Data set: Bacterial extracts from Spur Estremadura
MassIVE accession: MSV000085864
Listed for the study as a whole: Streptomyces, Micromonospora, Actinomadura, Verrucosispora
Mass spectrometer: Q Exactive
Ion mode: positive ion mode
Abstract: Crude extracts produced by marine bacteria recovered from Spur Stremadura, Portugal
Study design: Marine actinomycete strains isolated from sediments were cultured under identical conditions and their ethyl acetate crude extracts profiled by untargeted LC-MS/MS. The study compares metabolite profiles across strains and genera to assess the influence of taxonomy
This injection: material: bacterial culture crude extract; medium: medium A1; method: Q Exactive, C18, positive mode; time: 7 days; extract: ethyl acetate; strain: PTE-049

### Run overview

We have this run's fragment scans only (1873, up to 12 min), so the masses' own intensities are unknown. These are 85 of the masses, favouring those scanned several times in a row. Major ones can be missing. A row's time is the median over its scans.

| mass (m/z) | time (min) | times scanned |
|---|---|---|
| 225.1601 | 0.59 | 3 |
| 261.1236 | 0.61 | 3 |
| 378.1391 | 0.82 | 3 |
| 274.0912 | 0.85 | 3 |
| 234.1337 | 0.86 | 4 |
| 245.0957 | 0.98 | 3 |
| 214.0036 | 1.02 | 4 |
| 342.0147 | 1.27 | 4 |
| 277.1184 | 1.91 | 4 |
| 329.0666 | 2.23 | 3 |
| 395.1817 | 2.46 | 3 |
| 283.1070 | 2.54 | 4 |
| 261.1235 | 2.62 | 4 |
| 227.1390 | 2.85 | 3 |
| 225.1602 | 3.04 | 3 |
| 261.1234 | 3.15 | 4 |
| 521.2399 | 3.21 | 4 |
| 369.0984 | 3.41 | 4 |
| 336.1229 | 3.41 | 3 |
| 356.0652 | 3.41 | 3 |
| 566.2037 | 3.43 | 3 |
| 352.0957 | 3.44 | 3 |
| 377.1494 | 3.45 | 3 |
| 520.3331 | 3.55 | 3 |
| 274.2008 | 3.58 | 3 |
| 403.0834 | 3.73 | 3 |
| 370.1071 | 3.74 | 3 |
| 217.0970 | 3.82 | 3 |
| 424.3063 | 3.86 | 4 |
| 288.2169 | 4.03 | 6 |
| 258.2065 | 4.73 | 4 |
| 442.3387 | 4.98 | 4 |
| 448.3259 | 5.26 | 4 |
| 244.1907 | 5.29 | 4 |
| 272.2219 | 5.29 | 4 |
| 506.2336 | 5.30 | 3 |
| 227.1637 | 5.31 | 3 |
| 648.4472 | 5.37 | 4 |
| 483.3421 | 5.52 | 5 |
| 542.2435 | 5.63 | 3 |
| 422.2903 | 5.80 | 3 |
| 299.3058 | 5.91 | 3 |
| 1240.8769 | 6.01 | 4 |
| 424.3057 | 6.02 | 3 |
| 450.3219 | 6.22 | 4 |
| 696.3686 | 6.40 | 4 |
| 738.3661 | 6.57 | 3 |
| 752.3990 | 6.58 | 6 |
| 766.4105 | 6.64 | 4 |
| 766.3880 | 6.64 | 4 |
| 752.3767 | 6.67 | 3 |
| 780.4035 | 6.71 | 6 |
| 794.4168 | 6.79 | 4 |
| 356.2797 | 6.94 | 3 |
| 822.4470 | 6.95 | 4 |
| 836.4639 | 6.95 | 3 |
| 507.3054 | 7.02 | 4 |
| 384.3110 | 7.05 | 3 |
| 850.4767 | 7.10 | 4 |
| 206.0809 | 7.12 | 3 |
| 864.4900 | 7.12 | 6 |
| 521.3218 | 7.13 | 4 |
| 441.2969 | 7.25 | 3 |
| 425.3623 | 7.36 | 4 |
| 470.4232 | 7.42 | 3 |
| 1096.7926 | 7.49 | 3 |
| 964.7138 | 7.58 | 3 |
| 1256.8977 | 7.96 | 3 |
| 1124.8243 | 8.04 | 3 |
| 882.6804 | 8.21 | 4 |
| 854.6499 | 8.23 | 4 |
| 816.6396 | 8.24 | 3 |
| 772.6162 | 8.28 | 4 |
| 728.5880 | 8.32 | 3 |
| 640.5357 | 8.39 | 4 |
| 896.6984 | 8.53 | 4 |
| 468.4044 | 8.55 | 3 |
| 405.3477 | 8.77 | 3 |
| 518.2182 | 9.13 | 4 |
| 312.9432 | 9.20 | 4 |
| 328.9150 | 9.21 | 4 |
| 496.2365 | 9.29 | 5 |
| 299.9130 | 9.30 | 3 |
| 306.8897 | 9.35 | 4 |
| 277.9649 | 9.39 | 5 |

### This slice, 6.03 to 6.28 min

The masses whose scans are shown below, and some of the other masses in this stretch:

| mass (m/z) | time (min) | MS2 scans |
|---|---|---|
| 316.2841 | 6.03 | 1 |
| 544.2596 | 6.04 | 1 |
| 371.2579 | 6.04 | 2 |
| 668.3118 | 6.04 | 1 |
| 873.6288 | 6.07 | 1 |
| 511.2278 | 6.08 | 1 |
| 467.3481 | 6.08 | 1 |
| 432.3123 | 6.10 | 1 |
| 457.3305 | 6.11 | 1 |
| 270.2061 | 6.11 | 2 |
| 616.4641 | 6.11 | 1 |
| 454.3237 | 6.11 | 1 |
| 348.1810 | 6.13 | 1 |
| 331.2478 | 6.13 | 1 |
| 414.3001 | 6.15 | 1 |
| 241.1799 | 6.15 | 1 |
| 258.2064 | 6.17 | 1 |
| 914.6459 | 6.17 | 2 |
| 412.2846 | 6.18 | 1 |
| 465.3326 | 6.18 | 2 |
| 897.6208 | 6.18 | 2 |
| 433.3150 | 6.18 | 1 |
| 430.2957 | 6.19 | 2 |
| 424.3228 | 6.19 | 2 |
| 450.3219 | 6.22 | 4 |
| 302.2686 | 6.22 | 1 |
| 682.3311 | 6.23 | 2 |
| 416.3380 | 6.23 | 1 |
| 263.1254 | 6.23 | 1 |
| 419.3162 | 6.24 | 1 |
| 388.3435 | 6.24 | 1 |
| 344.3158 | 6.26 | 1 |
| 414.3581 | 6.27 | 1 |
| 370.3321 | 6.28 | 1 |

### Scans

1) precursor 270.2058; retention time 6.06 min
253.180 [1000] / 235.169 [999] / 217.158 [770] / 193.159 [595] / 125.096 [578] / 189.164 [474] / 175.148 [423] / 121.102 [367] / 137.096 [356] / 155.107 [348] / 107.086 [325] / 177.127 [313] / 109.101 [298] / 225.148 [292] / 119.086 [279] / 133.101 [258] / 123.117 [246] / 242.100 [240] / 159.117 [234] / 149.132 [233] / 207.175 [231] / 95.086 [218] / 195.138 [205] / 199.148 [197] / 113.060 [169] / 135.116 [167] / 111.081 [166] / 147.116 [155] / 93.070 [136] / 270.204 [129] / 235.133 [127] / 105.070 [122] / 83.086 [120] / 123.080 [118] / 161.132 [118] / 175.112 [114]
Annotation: Ion C15H28NO3+, likely [M+NH4]+ of C15H24O3; structure open.
Peak formulas, by exact mass:
- 270.204: C15H28NO3+ (precursor)
- 253.180: C15H25O3+
- 235.169: C15H23O2+
- 225.148: C13H21O3+
- 217.158: C15H21O+
- 207.175: C14H23O+
- 199.148: C15H19+
- 195.138: C12H19O2+
- 193.159: C13H21O+
- 189.164: C14H21+
- 177.127: C12H17O+
- 175.148: C13H19+
- 175.112: C12H15O+
- 161.132: C12H17+
- 159.117: C12H15+
- 155.107: C9H15O2+
- 149.132: C11H17+
- 147.116: C11H15+
- 137.096: C9H13O+
- 135.116: C10H15+
- 133.101: C10H13+
- 125.096: C8H13O+
- 123.117: C9H15+
- 123.080: C8H11O+
- 121.102: C9H13+
- 119.086: C9H11+
- 113.060: C6H9O2+
- 111.081: C7H11O+
- 109.101: C8H13+
- 107.086: C8H11+
- 105.070: C8H9+
- 95.086: C7H11+
- 93.070: C7H9+
- 83.086: C6H11+

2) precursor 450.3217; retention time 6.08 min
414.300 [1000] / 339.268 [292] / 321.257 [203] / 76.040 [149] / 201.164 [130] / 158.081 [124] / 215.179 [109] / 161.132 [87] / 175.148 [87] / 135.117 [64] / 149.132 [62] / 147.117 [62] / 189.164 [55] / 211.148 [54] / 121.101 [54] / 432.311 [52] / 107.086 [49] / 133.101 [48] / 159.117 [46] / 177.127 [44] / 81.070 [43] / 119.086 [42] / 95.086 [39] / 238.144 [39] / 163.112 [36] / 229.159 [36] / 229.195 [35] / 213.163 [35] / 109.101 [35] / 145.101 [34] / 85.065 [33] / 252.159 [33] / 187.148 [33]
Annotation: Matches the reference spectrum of Glycoursodeoxycholic acid. Formula C26H43NO5, ion [M+H]+, structure CC(CCC(=O)NCC(=O)O)C1CCC2C3C(O)CC4CC(O)CCC4(C)C3CCC12C. Ambiguous: glycodeoxycholic acid (CC(CCC(=O)NCC(=O)O)C1CCC2C3CCC4CC(O)CCC4(C)C3CC(O)C12C) fits too. Compound class: Steroids and steroid derivatives.
Peak formulas, by exact mass:
- 432.311: C26H42NO4+
- 414.300: C26H40NO3+
- 339.268: C24H35O+
- 321.257: C24H33+
- 252.159: C14H22NO3+
- 238.144: C13H20NO3+
- 229.195: C17H25+
- 229.159: C16H21O+
- 215.179: C16H23+
- 213.163: C16H21+
- 211.148: C16H19+
- 201.164: C15H21+
- 189.164: C14H21+
- 187.148: C14H19+
- 177.127: C12H17O+
- 175.148: C13H19+
- 163.112: C11H15O+
- 161.132: C12H17+
- 159.117: C12H15+
- 158.081: C7H12NO3+
- 149.132: C11H17+
- 147.117: C11H15+
- 145.101: C11H13+
- 135.117: C10H15+
- 133.101: C10H13+
- 121.101: C9H13+
- 119.086: C9H11+
- 109.101: C8H13+
- 107.086: C8H11+
- 95.086: C7H11+
- 85.065: C5H9O+
- 81.070: C6H9+
- 76.040: C2H6NO2+

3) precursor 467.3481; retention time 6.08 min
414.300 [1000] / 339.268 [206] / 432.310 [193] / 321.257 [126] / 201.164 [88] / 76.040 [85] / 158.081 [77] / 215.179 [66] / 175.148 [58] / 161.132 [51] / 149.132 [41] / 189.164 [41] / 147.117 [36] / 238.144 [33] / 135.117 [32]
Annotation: C26H43NO5, [M+NH4]+: Glycoursodeoxycholic acid or an isomer (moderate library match). CC(CCC(=O)NCC(=O)O)C1CCC2C3C(O)CC4CC(O)CCC4(C)C3CCC12C. Class: Lipids and lipid-like molecules / Steroids and steroid derivatives.
Peak formulas, by exact mass:
- 432.310: C26H42NO4+
- 414.300: C26H40NO3+
- 339.268: C24H35O+
- 321.257: C24H33+
- 215.179: C16H23+
- 201.164: C15H21+
- 189.164: C14H21+
- 175.148: C13H19+
- 161.132: C12H17+
- 158.081: C7H12NO3+
- 149.132: C11H17+
- 147.117: C11H15+
- 76.040: C2H6NO2+

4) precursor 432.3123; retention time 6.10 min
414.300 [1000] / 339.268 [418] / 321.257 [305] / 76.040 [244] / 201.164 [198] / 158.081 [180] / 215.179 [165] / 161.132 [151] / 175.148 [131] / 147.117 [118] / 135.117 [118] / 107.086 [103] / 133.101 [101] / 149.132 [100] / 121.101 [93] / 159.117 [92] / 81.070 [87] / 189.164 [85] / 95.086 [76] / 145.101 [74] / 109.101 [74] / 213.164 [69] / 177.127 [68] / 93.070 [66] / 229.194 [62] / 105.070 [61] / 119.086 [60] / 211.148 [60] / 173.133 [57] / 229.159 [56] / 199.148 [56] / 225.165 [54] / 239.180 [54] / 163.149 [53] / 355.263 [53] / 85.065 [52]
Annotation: Comes out with scan 3, and together they fit one molecule, C26H43NO5, as [M+NH4]+ there and [M+H-H2O]+ here. The ion is then C26H42NO4+.
Peak formulas, by exact mass:
- 414.300: C26H40NO3+
- 355.263: C24H35O2+
- 339.268: C24H35O+
- 321.257: C24H33+
- 239.180: C18H23+
- 229.194: C17H25+
- 229.159: C16H21O+
- 225.165: C17H21+
- 215.179: C16H23+
- 213.164: C16H21+
- 211.148: C16H19+
- 201.164: C15H21+
- 199.148: C15H19+
- 189.164: C14H21+
- 177.127: C12H17O+
- 175.148: C13H19+
- 173.133: C13H17+
- 163.149: C12H19+
- 161.132: C12H17+
- 159.117: C12H15+
- 158.081: C7H12NO3+
- 149.132: C11H17+
- 147.117: C11H15+
- 145.101: C11H13+
- 135.117: C10H15+
- 133.101: C10H13+
- 121.101: C9H13+
- 119.086: C9H11+
- 109.101: C8H13+
- 107.086: C8H11+
- 105.070: C8H9+
- 95.086: C7H11+
- 93.070: C7H9+
- 85.065: C5H9O+
- 81.070: C6H9+
- 76.040: C2H6NO2+

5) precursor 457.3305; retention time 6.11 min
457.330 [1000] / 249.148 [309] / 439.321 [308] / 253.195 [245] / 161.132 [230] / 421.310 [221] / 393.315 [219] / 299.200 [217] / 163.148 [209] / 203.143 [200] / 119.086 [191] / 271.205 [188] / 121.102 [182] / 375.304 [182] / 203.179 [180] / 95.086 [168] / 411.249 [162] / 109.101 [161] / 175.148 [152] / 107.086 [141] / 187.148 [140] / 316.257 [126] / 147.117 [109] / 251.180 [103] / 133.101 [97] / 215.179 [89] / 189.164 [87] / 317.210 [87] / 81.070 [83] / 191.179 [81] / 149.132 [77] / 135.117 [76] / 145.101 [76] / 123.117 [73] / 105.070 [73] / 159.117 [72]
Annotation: The ion is C29H45O4+.
Peak formulas, by exact mass:
- 457.330: C29H45O4+ (precursor)
- 439.321: C29H43O3+
- 421.310: C29H41O2+
- 393.315: C28H41O+
- 375.304: C28H39+
- 317.210: C20H29O3+
- 299.200: C20H27O2+
- 271.205: C19H27O+
- 253.195: C19H25+
- 251.180: C19H23+
- 249.148: C15H21O3+
- 215.179: C16H23+
- 203.179: C15H23+
- 203.143: C14H19O+
- 191.179: C14H23+
- 189.164: C14H21+
- 187.148: C14H19+
- 175.148: C13H19+
- 163.148: C12H19+
- 161.132: C12H17+
- 159.117: C12H15+
- 149.132: C11H17+
- 147.117: C11H15+
- 145.101: C11H13+
- 135.117: C10H15+
- 133.101: C10H13+
- 123.117: C9H15+
- 121.102: C9H13+
- 119.086: C9H11+
- 109.101: C8H13+
- 107.086: C8H11+
- 105.070: C8H9+
- 95.086: C7H11+
- 81.070: C6H9+

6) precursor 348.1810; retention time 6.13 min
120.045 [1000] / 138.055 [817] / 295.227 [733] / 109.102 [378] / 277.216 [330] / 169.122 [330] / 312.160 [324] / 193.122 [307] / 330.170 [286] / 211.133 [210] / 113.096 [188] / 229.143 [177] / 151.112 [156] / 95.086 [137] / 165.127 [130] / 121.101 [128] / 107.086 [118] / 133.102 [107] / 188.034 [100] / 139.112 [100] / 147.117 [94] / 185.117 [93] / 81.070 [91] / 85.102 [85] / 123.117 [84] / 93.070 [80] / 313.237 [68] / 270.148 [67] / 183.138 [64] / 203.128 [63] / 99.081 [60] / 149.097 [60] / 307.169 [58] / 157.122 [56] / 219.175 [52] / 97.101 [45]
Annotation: Ion formula probably C19H26NO5+.
Peak formulas, by exact mass:
- 330.170: C19H24NO4+
- 312.160: C19H22NO3+
- 270.148: C17H20NO2+
- 229.143: C12H21O4+
- 219.175: C15H23O+
- 211.133: C12H19O3+
- 203.128: C10H19O4+
- 193.122: C12H17O2+
- 188.034: C10H6NO3+
- 185.117: C10H17O3+
- 183.138: C11H19O2+
- 169.122: C10H17O2+
- 165.127: C11H17O+
- 157.122: C9H17O2+
- 151.112: C10H15O+
- 149.097: C10H13O+
- 147.117: C11H15+
- 139.112: C9H15O+
- 138.055: C7H8NO2+
- 133.102: C10H13+
- 123.117: C9H15+
- 121.101: C9H13+
- 120.045: C7H6NO+
- 113.096: C7H13O+
- 109.102: C8H13+
- 107.086: C8H11+
- 99.081: C6H11O+
- 97.101: C7H13+
- 95.086: C7H11+
- 93.070: C7H9+
- 85.102: C6H13+
- 81.070: C6H9+
Possible structures for C19H25NO5 [M+H]+ (probability):
- Nigrosporapyrone C, CC1C=CC2CC(O)CCC2C1c1cc(NCCO)c(C=O)c(=O)o1, p=0.07
- CC1=CC(OC(=O)c2ccc(N)cc2)C2OC1(OCCO)CC2(C)C, p=0.07
- Nigrosporapyrone B, CC1C=CC2C(O)CCCC2C1c1cc(NCCO)c(C=O)c(=O)o1, p=0.06
- none of these, p=0.80

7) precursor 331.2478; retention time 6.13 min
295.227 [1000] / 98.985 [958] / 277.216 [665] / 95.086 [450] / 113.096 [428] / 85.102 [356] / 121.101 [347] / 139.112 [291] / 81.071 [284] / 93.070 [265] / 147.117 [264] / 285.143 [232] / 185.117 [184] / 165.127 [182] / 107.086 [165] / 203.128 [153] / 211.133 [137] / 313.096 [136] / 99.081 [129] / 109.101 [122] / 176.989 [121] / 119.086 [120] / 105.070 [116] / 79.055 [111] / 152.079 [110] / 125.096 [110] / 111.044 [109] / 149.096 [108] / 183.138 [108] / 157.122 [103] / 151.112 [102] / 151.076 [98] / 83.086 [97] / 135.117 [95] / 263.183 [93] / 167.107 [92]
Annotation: Ion C18H35O5+, likely [M+H]+ of C18H34O5; structure open.
Peak formulas, by exact mass:
- 295.227: C18H31O3+
- 277.216: C18H29O2+
- 203.128: C10H19O4+
- 185.117: C10H17O3+
- 183.138: C11H19O2+
- 167.107: C10H15O2+
- 165.127: C11H17O+
- 157.122: C9H17O2+
- 151.112: C10H15O+
- 151.076: C9H11O2+
- 149.096: C10H13O+
- 147.117: C11H15+
- 139.112: C9H15O+
- 135.117: C10H15+
- 125.096: C8H13O+
- 121.101: C9H13+
- 119.086: C9H11+
- 113.096: C7H13O+
- 111.044: C6H7O2+
- 109.101: C8H13+
- 107.086: C8H11+
- 105.070: C8H9+
- 99.081: C6H11O+
- 95.086: C7H11+
- 93.070: C7H9+
- 85.102: C6H13+
- 83.086: C6H11+
- 81.071: C6H9+
- 79.055: C6H7+

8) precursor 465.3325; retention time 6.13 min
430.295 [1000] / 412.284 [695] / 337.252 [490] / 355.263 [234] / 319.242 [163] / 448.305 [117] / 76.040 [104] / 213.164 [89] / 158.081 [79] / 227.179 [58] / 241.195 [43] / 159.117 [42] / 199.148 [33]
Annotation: The ion is C26H45N2O5+. Likely class: Steroids and steroid derivatives.
Peak formulas, by exact mass:
- 448.305: C26H42NO5+
- 430.295: C26H40NO4+
- 412.284: C26H38NO3+
- 355.263: C24H35O2+
- 337.252: C24H33O+
- 319.242: C24H31+
- 241.195: C18H25+
- 227.179: C17H23+
- 213.164: C16H21+
- 159.117: C12H15+
- 158.081: C7H12NO3+
- 76.040: C2H6NO2+

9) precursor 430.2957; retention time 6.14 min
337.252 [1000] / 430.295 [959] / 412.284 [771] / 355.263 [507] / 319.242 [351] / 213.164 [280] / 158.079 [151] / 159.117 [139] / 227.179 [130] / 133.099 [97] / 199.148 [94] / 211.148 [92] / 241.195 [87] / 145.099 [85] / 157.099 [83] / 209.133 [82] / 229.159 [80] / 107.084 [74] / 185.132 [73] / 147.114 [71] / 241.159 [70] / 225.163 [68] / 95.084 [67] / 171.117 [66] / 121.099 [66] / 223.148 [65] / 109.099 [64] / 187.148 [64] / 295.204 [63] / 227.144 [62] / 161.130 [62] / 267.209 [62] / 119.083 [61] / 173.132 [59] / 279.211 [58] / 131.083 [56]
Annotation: The ion is C26H40NO4+. Likely class: Steroids and steroid derivatives.
Peak formulas, by exact mass:
- 430.295: C26H40NO4+ (precursor)
- 412.284: C26H38NO3+
- 355.263: C24H35O2+
- 337.252: C24H33O+
- 319.242: C24H31+
- 295.204: C21H27O+
- 279.211: C21H27+
- 241.195: C18H25+
- 241.159: C17H21O+
- 229.159: C16H21O+
- 227.179: C17H23+
- 227.144: C16H19O+
- 225.163: C17H21+
- 223.148: C17H19+
- 213.164: C16H21+
- 211.148: C16H19+
- 209.133: C16H17+
- 199.148: C15H19+
- 187.148: C14H19+
- 185.132: C14H17+
- 173.132: C13H17+
- 171.117: C13H15+
- 159.117: C12H15+

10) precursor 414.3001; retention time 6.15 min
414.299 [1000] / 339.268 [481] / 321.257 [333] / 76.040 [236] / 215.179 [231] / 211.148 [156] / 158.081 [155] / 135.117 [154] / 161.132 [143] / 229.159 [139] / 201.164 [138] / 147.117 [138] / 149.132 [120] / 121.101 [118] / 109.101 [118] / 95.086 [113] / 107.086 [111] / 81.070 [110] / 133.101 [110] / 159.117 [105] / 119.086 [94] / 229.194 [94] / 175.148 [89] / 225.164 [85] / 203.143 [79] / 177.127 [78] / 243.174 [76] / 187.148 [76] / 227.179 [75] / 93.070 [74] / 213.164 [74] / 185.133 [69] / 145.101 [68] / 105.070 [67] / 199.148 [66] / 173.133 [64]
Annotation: Comes out with scan 2, and together they fit one molecule, C26H43NO5, as [M+H]+ there and [M+H-2H2O]+ here. The ion is then C26H40NO3+.
Peak formulas, by exact mass:
- 414.299: C26H40NO3+ (precursor)
- 339.268: C24H35O+
- 321.257: C24H33+
- 243.174: C17H23O+
- 229.194: C17H25+
- 229.159: C16H21O+
- 227.179: C17H23+
- 225.164: C17H21+
- 215.179: C16H23+
- 213.164: C16H21+
- 211.148: C16H19+
- 203.143: C14H19O+
- 201.164: C15H21+
- 199.148: C15H19+
- 187.148: C14H19+
- 185.133: C14H17+
- 177.127: C12H17O+
- 175.148: C13H19+
- 173.133: C13H17+
- 161.132: C12H17+
- 159.117: C12H15+
- 158.081: C7H12NO3+
- 149.132: C11H17+
- 147.117: C11H15+
- 145.101: C11H13+
- 135.117: C10H15+
- 133.101: C10H13+
- 121.101: C9H13+
- 119.086: C9H11+
- 109.101: C8H13+
- 107.086: C8H11+
- 105.070: C8H9+
- 95.086: C7H11+
- 93.070: C7H9+
- 81.070: C6H9+
- 76.040: C2H6NO2+

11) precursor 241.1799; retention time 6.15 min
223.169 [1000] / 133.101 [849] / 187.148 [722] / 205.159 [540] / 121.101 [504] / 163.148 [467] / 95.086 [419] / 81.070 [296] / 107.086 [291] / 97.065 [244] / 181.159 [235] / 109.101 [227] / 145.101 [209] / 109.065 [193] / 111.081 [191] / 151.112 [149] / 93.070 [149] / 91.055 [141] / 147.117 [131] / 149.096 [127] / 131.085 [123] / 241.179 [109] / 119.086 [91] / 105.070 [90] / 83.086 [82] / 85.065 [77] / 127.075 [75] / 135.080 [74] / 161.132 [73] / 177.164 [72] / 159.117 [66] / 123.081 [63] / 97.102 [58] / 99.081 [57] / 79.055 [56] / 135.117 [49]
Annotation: The ion is C14H25O3+.
Peak formulas, by exact mass:
- 241.179: C14H25O3+ (precursor)
- 223.169: C14H23O2+
- 205.159: C14H21O+
- 187.148: C14H19+
- 181.159: C12H21O+
- 177.164: C13H21+
- 163.148: C12H19+
- 161.132: C12H17+
- 159.117: C12H15+
- 151.112: C10H15O+
- 147.117: C11H15+
- 145.101: C11H13+
- 135.117: C10H15+
- 131.085: C10H11+
- 127.075: C7H11O2+
- 123.081: C8H11O+
- 121.101: C9H13+
- 119.086: C9H11+
- 111.081: C7H11O+
- 109.101: C8H13+
- 109.065: C7H9O+
- 107.086: C8H11+
- 105.070: C8H9+
- 99.081: C6H11O+
- 97.102: C7H13+
- 97.065: C6H9O+
- 95.086: C7H11+
- 93.070: C7H9+
- 91.055: C7H7+
- 85.065: C5H9O+
- 83.086: C6H11+
- 81.070: C6H9+
- 79.055: C6H7+

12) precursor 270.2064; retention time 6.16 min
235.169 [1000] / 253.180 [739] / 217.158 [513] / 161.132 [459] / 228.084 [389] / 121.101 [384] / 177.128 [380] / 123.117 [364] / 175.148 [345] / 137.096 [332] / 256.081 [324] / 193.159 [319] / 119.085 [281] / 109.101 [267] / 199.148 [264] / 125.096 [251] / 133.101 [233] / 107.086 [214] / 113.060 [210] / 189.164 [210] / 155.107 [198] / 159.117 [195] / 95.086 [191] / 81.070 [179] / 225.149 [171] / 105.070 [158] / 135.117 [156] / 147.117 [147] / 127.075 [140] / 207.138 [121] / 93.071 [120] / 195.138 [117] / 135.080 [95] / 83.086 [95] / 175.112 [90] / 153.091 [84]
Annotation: Ion C15H28NO3+, likely [M+NH4]+ of C15H24O3; structure open.
Peak formulas, by exact mass:
- 253.180: C15H25O3+
- 235.169: C15H23O2+
- 225.149: C13H21O3+
- 217.158: C15H21O+
- 207.138: C13H19O2+
- 199.148: C15H19+
- 195.138: C12H19O2+
- 193.159: C13H21O+
- 189.164: C14H21+
- 177.128: C12H17O+
- 175.148: C13H19+
- 175.112: C12H15O+
- 161.132: C12H17+
- 159.117: C12H15+
- 155.107: C9H15O2+
- 153.091: C9H13O2+
- 147.117: C11H15+
- 137.096: C9H13O+
- 135.117: C10H15+
- 135.080: C9H11O+
- 133.101: C10H13+
- 127.075: C7H11O2+
- 125.096: C8H13O+
- 123.117: C9H15+
- 121.101: C9H13+
- 119.085: C9H11+
- 113.060: C6H9O2+
- 109.101: C8H13+
- 107.086: C8H11+
- 105.070: C8H9+
- 95.086: C7H11+
- 93.071: C7H9+
- 83.086: C6H11+
- 81.070: C6H9+

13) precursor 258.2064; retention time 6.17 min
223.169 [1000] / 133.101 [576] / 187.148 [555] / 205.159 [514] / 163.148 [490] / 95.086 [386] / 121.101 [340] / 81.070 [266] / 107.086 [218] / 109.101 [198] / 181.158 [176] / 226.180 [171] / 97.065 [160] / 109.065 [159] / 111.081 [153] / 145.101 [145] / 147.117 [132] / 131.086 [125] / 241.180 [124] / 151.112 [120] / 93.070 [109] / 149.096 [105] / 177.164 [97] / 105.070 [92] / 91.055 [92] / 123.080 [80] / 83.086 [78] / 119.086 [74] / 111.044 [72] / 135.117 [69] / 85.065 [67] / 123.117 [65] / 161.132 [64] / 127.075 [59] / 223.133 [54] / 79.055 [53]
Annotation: The ion is C14H28NO3+.
Peak formulas, by exact mass:
- 241.180: C14H25O3+
- 226.180: C13H24NO2+
- 223.169: C14H23O2+
- 205.159: C14H21O+
- 187.148: C14H19+
- 181.158: C12H21O+
- 177.164: C13H21+
- 163.148: C12H19+
- 161.132: C12H17+
- 147.117: C11H15+
- 145.101: C11H13+
- 135.117: C10H15+
- 133.101: C10H13+
- 131.086: C10H11+
- 127.075: C7H11O2+
- 123.117: C9H15+
- 123.080: C8H11O+
- 121.101: C9H13+
- 119.086: C9H11+
- 111.081: C7H11O+
- 111.044: C6H7O2+
- 109.101: C8H13+
- 109.065: C7H9O+
- 107.086: C8H11+
- 105.070: C8H9+
- 97.065: C6H9O+
- 95.086: C7H11+
- 93.070: C7H9+
- 91.055: C7H7+
- 85.065: C5H9O+
- 83.086: C6H11+
- 81.070: C6H9+
- 79.055: C6H7+

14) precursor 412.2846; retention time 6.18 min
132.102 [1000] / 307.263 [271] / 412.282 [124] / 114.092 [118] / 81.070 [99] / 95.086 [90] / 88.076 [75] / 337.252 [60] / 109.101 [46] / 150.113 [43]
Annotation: Ion formula probably C26H38NO3+. May be an in-source fragment.
Peak formulas, by exact mass:
- 412.282: C26H38NO3+ (precursor)
- 337.252: C24H33O+
- 307.263: C20H35O2+
- 150.113: C6H16NO3+
- 132.102: C6H14NO2+
- 114.092: C6H12NO+
- 109.101: C8H13+
- 95.086: C7H11+
- 88.076: C4H10NO+
- 81.070: C6H9+

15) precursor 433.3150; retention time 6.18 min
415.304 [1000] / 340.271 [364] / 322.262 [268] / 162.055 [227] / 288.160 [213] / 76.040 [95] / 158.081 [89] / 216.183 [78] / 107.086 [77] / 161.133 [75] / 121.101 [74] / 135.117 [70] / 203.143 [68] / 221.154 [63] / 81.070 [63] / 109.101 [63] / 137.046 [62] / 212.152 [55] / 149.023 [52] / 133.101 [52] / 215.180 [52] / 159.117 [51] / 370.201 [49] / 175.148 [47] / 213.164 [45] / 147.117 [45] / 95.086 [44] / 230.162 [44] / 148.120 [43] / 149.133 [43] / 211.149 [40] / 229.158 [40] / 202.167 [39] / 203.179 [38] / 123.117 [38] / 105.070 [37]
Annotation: Mass differences fit H2O to 415.304. Fragments with one fitting formula: 161.133 C12H17+, 159.117 C12H15+, 158.081 C7H12NO3+, 137.046 C5H5N4O+, 135.117 C10H15+, 133.101 C10H13+, 121.101 C9H13+, 109.101 C8H13+, 107.086 C8H11+, 81.070 C6H9+, 76.040 C2H6NO2+. Formula candidates: C22H42N4NaO3+, score 0.15.

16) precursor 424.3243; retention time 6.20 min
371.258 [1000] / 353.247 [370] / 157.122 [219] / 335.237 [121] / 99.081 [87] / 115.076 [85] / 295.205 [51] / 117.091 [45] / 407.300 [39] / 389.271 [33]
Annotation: Fragments with one fitting formula: 157.122 C9H17O2+, 115.076 C6H11O2+, 99.081 C6H11O+.

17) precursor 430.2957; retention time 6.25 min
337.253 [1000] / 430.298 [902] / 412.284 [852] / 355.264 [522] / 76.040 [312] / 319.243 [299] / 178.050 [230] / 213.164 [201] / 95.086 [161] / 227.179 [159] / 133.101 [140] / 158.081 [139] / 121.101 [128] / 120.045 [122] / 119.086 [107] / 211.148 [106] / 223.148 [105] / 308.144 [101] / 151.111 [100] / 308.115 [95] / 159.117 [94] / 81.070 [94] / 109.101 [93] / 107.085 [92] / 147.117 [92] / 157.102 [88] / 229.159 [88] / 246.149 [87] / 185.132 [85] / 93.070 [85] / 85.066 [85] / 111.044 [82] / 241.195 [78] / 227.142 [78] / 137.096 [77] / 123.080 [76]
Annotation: The ion is C26H40NO4+. Likely class: Steroids and steroid derivatives. May be an in-source fragment.
Peak formulas, by exact mass:
- 430.298: C26H40NO4+ (precursor)
- 412.284: C26H38NO3+
- 355.264: C24H35O2+
- 337.253: C24H33O+
- 319.243: C24H31+
- 246.149: C15H20NO2+
- 241.195: C18H25+
- 229.159: C16H21O+
- 227.179: C17H23+
- 227.142: C16H19O+
- 223.148: C17H19+
- 213.164: C16H21+
- 211.148: C16H19+
- 185.132: C14H17+
- 178.050: C9H8NO3+
- 159.117: C12H15+
- 158.081: C7H12NO3+
- 157.102: C12H13+
- 151.111: C10H15O+
- 147.117: C11H15+
- 137.096: C9H13O+
- 133.101: C10H13+
- 123.080: C8H11O+
- 121.101: C9H13+
- 120.045: C7H6NO+
- 119.086: C9H11+
- 111.044: C6H7O2+
- 109.101: C8H13+
- 107.085: C8H11+
- 95.086: C7H11+
- 93.070: C7H9+
- 85.066: C5H9O+
- 81.070: C6H9+
- 76.040: C2H6NO2+

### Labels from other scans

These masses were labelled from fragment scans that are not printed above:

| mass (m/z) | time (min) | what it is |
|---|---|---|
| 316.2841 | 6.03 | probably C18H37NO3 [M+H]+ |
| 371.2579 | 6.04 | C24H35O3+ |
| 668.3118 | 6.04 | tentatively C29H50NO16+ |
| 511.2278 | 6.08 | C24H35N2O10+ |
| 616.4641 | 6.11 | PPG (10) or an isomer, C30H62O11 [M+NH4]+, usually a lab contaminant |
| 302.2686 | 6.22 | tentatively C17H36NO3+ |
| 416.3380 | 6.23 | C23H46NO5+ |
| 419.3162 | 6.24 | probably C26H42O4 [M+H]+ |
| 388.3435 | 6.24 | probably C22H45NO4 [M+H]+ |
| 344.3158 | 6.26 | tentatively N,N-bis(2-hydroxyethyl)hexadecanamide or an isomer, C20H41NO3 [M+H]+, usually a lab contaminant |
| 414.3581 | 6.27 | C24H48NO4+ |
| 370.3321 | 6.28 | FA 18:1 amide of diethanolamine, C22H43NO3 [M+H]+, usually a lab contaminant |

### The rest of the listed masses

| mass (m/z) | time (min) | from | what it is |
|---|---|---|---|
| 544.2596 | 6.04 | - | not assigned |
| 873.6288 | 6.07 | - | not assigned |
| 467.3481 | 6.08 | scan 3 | tentatively Glycoursodeoxycholic acid or an isomer, C26H43NO5 [M+NH4]+ |
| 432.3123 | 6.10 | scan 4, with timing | probably [M+H-H2O]+ of the molecule that gives 467.3481 (tentatively Glycoursodeoxycholic acid or an isomer) |
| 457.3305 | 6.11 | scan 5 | C29H45O4+ |
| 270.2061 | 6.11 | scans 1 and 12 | probably C15H24O3 [M+NH4]+ |
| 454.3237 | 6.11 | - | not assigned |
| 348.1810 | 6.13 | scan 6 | tentatively C19H26NO5+ |
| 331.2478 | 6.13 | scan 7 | probably C18H34O5 [M+H]+ |
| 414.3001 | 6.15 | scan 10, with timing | probably [M+H-2H2O]+ of the molecule that gives 450.3219 (putatively Glycoursodeoxycholic acid or an isomer) |
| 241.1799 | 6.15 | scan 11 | C14H25O3+ |
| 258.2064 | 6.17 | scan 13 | C14H28NO3+ |
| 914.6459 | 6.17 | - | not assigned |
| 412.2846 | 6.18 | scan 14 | tentatively C26H38NO3+ |
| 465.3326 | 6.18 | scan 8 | C26H45N2O5+ |
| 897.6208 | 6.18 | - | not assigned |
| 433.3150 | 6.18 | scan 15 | not assigned |
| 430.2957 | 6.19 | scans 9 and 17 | C26H40NO4+ |
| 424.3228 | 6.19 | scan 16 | not assigned |
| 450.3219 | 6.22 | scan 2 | putatively Glycoursodeoxycholic acid or an isomer, C26H43NO5 [M+H]+ |
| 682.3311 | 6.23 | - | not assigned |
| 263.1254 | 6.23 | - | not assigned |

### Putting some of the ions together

- At 6.08 min, 2 masses probably come from one molecule, tentatively Glycoursodeoxycholic acid or an isomer (C26H43NO5): 467.3481 [M+NH4]+ and 432.3123 [M+H-H2O]+.
- At 6.22 min, 2 masses probably come from one molecule, putatively Glycoursodeoxycholic acid or an isomer (C26H43NO5): 450.3219 [M+H]+ and 414.3001 [M+H-2H2O]+.